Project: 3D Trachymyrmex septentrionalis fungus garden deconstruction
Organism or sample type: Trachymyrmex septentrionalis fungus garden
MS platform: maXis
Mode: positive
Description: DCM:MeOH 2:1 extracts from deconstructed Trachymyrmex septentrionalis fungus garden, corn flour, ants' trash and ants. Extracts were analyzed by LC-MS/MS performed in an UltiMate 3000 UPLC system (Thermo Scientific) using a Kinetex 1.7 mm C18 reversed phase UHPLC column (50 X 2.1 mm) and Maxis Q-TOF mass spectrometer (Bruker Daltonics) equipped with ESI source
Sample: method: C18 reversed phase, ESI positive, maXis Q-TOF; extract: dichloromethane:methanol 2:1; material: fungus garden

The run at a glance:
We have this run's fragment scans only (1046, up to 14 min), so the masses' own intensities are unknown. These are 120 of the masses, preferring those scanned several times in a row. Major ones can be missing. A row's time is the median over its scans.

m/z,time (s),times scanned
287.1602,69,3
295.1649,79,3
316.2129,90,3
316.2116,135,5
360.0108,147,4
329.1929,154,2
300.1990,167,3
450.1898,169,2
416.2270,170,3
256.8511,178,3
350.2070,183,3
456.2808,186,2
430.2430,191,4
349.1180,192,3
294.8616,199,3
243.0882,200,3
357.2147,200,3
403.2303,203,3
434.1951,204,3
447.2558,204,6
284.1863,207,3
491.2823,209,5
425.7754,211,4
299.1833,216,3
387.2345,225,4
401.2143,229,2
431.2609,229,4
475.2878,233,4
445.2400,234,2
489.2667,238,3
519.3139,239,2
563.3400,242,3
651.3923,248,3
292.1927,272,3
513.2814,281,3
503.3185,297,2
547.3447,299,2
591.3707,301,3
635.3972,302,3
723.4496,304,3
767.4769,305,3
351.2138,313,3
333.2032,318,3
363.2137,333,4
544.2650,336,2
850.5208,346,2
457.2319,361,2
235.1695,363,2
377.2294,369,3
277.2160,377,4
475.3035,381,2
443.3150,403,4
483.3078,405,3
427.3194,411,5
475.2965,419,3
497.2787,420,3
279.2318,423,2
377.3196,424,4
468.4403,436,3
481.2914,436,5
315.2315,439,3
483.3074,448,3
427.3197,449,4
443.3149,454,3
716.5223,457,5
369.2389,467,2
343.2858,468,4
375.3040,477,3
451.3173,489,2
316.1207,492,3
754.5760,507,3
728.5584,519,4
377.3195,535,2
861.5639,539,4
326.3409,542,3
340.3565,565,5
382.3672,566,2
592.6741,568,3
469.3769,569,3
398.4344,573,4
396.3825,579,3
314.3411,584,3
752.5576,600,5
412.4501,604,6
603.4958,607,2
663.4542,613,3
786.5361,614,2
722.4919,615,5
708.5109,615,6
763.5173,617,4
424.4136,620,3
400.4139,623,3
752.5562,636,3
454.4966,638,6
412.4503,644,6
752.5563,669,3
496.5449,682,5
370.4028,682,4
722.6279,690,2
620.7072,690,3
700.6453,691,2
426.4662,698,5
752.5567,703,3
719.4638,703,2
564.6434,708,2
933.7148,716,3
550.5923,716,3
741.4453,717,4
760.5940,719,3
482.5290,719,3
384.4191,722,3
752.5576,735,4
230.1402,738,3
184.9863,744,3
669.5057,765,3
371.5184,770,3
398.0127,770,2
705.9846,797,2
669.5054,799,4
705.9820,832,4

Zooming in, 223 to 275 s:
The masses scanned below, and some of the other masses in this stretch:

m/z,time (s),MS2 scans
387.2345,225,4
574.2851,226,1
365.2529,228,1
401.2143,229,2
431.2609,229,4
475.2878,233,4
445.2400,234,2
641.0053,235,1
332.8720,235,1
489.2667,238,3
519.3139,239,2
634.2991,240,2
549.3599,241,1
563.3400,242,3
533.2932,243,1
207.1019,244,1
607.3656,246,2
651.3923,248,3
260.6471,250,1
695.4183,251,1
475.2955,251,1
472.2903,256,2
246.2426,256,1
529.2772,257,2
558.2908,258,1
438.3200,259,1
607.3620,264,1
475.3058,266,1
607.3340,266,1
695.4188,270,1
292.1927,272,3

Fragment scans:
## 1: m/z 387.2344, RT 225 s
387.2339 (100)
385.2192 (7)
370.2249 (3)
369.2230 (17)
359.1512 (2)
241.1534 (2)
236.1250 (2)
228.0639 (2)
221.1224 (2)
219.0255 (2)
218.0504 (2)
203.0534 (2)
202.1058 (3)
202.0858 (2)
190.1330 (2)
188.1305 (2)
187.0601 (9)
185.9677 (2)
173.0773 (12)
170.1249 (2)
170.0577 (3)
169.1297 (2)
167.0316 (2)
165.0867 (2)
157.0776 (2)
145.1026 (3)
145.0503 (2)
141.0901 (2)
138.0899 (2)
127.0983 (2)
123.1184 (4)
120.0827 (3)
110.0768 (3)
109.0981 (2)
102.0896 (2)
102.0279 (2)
Fragments with one fitting formula: 145.1026 C11H13+, 123.1184 C9H15+. No formula scored well. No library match.

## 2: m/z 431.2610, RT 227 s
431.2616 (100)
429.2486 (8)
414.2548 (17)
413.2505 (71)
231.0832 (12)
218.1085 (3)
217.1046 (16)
C20H40NaO8+; most likely C20H40O8 as [M+Na]+. No structure assigned. A better scan would help confirm this.
Peak formulas, by exact mass:
  431.2616 = C20H40NaO8+ precursor
  413.2505 = C20H38NaO7+ (H2O lost)
  231.0832 = C8H16NaO6+
  217.1046 = C8H18NaO5+

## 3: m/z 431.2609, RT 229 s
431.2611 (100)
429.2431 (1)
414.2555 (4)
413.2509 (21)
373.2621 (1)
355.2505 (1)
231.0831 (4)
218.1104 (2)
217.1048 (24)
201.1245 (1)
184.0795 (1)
C20H40NaO8+; most likely C20H40O8 as [M+Na]+. No structure assigned. A better scan would help confirm this.
Peak formulas, by exact mass:
  431.2611 = C20H40NaO8+ precursor
  413.2509 = C20H38NaO7+ (H2O lost)
  373.2621 = C20H37O6+
  355.2505 = C20H35O5+
  217.1048 = C8H18NaO5+

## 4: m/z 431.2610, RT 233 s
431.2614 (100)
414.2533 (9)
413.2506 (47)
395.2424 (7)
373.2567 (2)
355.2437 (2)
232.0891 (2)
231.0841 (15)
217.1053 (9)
C20H40NaO8+; most likely C20H40O8 as [M+Na]+. No structure assigned. A better scan would help confirm this.
Peak formulas, by exact mass:
  431.2614 = C20H40NaO8+ precursor
  413.2506 = C20H38NaO7+ (H2O lost)
  373.2567 = C18H38NaO6+ (C2H2O2 lost)
  231.0841 = C8H16NaO6+
  217.1053 = C8H18NaO5+

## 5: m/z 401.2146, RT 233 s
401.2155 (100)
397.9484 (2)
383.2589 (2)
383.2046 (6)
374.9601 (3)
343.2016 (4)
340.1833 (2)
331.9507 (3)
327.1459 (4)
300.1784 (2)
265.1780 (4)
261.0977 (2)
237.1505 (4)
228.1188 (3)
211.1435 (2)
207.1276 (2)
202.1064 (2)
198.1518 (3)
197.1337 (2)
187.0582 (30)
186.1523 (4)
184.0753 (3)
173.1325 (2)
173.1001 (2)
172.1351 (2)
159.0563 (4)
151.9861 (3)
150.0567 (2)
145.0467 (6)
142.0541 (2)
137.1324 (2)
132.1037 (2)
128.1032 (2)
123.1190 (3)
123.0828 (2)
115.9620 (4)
Neutral losses: H2O to 383.2046. Fragments with one fitting formula: 173.1325 C13H17+, 137.1324 C10H17+. No formula scored well. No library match.

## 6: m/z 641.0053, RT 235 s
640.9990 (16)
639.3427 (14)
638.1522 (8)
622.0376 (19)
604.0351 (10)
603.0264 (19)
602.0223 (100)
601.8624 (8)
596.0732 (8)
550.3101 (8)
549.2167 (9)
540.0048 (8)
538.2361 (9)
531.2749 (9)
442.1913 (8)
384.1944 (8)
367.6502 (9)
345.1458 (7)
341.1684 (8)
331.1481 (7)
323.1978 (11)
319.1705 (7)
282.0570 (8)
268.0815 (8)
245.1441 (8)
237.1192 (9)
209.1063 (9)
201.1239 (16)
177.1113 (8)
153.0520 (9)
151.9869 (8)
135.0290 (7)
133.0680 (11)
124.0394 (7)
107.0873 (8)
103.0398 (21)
Fragments with one fitting formula: 103.0398 C4H7O3+. No formula scored well. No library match.

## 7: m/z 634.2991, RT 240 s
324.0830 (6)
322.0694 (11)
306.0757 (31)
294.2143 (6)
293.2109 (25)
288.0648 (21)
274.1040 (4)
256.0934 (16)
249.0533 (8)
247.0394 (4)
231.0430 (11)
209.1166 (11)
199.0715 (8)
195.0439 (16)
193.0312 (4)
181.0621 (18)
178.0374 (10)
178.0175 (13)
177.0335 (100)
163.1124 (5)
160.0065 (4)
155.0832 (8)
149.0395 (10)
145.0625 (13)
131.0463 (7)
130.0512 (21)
Best ion formula, uncertain: C28H48N3O11S+.
Peak formulas, by exact mass:
  274.1040 = C10H16N3O6+
  256.0934 = C10H14N3O5+
  249.0533 = C8H13N2O5S+
  231.0430 = C8H11N2O4S+
  199.0715 = C8H11N2O4+
  181.0621 = C8H9N2O3+
  178.0175 = C5H8NO4S+
  163.1124 = C11H15O+
  160.0065 = C5H6NO3S+
  131.0463 = C4H7N2O3+
  130.0512 = C5H8NO3+

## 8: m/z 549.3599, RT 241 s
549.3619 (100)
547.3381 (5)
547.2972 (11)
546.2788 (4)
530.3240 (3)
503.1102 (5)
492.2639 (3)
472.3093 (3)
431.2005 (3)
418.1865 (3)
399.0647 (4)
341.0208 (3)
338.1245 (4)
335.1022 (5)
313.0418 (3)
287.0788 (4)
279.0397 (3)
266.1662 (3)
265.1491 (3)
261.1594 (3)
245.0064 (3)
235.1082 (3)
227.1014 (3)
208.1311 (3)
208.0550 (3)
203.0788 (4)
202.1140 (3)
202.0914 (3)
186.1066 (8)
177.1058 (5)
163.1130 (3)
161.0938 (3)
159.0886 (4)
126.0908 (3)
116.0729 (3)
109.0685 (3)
Fragments with one fitting formula: 163.1130 C11H15O+. No formula scored well. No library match.

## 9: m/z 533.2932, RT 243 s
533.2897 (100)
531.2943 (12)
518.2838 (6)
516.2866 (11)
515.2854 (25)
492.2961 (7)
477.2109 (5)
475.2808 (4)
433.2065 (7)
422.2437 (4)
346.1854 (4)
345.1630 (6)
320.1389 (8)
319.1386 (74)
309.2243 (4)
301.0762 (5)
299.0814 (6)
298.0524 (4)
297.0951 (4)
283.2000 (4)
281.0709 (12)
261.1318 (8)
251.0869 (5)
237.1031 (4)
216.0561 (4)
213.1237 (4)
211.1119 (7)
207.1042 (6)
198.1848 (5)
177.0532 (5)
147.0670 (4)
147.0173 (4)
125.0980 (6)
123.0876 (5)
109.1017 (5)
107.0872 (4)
Neutral losses: H2O to 515.2854. Fragments with one fitting formula: 109.1017 C8H13+. No formula scored well. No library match.

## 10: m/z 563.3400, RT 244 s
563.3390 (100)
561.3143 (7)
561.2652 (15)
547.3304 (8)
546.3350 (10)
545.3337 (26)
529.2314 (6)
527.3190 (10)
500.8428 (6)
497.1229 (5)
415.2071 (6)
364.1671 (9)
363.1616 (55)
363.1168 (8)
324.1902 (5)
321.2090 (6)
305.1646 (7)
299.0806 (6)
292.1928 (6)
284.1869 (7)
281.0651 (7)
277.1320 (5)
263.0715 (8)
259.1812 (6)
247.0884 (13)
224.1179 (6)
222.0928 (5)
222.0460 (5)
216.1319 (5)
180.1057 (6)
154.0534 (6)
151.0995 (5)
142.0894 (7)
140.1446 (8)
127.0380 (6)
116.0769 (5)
Neutral losses: H2O to 545.3337, 2 H2O to 527.3190. Fragments with one fitting formula: 140.1446 C9H18N+. No formula scored well. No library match.

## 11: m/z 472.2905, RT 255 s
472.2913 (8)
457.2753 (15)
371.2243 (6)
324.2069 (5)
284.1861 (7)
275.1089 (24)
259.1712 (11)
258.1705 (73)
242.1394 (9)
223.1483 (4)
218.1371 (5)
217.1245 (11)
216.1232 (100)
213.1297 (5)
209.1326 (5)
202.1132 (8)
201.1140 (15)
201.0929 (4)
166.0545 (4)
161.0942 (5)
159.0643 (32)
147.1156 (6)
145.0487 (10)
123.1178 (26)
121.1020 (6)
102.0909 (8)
Fragments with one fitting formula: 123.1178 C9H15+, 121.1020 C9H13+. No formula scored well. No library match.

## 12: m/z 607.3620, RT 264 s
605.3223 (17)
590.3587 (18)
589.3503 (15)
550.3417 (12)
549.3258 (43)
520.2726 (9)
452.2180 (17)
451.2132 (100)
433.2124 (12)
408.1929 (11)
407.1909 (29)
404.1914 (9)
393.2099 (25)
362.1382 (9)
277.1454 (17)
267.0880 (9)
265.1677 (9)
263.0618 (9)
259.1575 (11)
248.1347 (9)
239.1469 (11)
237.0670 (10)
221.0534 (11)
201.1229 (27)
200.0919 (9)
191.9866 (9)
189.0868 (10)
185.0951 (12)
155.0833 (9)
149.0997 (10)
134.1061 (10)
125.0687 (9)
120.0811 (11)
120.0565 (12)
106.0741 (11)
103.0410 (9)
Best formula C31H43FN10O2 as [M+H]+; not identified further.
Peak formulas, by exact mass:
  590.3587 = C31H43FN10O+•
  589.3503 = C31H42FN10O+ (H2O lost)
  550.3417 = C29H41FN9O+ (C2H3NO lost)
  549.3258 = C28H38FN10O+ (C3H6O lost)
  451.2132 = C21H24FN10O+
  433.2124 = C22H25N8O2+
  404.1914 = C23H23FN5O+
  393.2099 = C23H26FN4O+
  362.1382 = C18H16N7O2+
  265.1677 = C13H21N4O2+
  237.0670 = C14H9N2O2+
  185.0951 = C6H10FN6+
  120.0811 = C8H10N+

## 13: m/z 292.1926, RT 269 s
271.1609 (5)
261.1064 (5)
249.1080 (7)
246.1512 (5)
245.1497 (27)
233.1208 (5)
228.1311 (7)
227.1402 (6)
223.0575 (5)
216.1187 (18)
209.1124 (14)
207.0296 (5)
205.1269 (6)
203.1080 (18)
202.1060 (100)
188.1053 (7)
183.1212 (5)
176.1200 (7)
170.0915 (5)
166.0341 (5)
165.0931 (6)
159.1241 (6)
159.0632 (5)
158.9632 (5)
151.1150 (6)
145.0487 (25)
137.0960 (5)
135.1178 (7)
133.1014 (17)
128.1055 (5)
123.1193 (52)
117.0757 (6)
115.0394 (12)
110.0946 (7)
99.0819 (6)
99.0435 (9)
Fragments with one fitting formula: 159.1241 C6H15N4O+, 135.1178 C10H15+, 133.1014 C10H13+, 115.0394 C5H7O3+, 99.0819 C6H11O+. No formula scored well. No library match.

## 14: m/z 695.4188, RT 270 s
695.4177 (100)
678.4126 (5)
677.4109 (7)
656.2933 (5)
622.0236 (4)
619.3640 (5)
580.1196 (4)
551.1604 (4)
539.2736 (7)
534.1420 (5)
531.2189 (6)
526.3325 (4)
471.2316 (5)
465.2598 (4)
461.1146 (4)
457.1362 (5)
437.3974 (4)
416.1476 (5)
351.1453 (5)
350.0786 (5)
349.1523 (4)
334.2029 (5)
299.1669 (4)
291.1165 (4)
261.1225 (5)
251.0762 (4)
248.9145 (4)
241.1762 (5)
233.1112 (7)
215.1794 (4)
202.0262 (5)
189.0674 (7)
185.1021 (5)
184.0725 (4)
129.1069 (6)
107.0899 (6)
Formula C35H51FN10O4 ([M+H]+), rings plus double bonds: 15. No structure assigned.
Peak formulas, by exact mass:
  695.4177 = C35H52FN10O4+ precursor
  678.4126 = C35H51FN10O3+•
  677.4109 = C35H50FN10O3+ (H2O lost)
  619.3640 = C32H44FN10O2+ (C3H8O2 lost)
  539.2736 = C32H34FN5O2+•
  416.1476 = C18H19FN7O4+
  215.1794 = C16H23+
  129.1069 = C8H14F+

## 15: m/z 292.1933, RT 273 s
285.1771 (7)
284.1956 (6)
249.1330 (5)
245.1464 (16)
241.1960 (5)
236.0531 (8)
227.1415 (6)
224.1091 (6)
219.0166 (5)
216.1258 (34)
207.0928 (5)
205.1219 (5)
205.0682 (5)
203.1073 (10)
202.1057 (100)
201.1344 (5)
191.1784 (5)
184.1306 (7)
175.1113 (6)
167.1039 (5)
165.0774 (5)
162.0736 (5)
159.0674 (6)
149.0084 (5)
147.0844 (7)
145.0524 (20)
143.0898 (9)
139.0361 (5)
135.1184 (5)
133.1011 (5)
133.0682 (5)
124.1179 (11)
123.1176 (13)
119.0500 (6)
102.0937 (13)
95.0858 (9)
Fragments with one fitting formula: 123.1176 C9H15+. No formula scored well. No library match.

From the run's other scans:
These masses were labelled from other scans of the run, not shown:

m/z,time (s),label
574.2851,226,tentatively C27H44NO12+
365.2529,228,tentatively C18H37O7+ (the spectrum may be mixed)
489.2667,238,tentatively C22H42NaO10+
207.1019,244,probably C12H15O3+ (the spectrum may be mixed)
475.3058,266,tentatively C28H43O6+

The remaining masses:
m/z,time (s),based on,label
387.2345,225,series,"likely an ethoxylated polymer, in a series 44.026 Da apart in neutral mass"
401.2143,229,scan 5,not assigned
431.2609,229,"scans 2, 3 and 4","probably C20H40O8 [M+Na]+, in a PEG-type series, so probably a contaminant"
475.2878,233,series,"likely an ethoxylated polymer, in a series 44.026 Da apart in neutral mass"
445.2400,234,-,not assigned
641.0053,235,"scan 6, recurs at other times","not assigned (perhaps background, or a peak's tail)"
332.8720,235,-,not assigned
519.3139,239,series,"likely an ethoxylated polymer, in a series 44.026 Da apart in neutral mass"
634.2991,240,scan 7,tentatively C28H48N3O11S+
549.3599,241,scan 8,not assigned
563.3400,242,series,"likely an ethoxylated polymer, in a series 44.026 Da apart in neutral mass"
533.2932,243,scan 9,not assigned
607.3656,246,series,"likely an ethoxylated polymer, in a series 44.026 Da apart in neutral mass"
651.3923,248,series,"likely an ethoxylated polymer, in a series 44.026 Da apart in neutral mass"
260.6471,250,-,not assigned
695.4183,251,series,"likely an ethoxylated polymer, in a series 44.026 Da apart in neutral mass"
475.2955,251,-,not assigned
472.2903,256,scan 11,not assigned
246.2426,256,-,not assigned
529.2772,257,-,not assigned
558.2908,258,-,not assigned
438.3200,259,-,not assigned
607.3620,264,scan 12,probably C31H43FN10O2 [M+H]+
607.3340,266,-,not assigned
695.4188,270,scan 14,probably C35H51FN10O4 [M+H]+
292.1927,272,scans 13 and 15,not assigned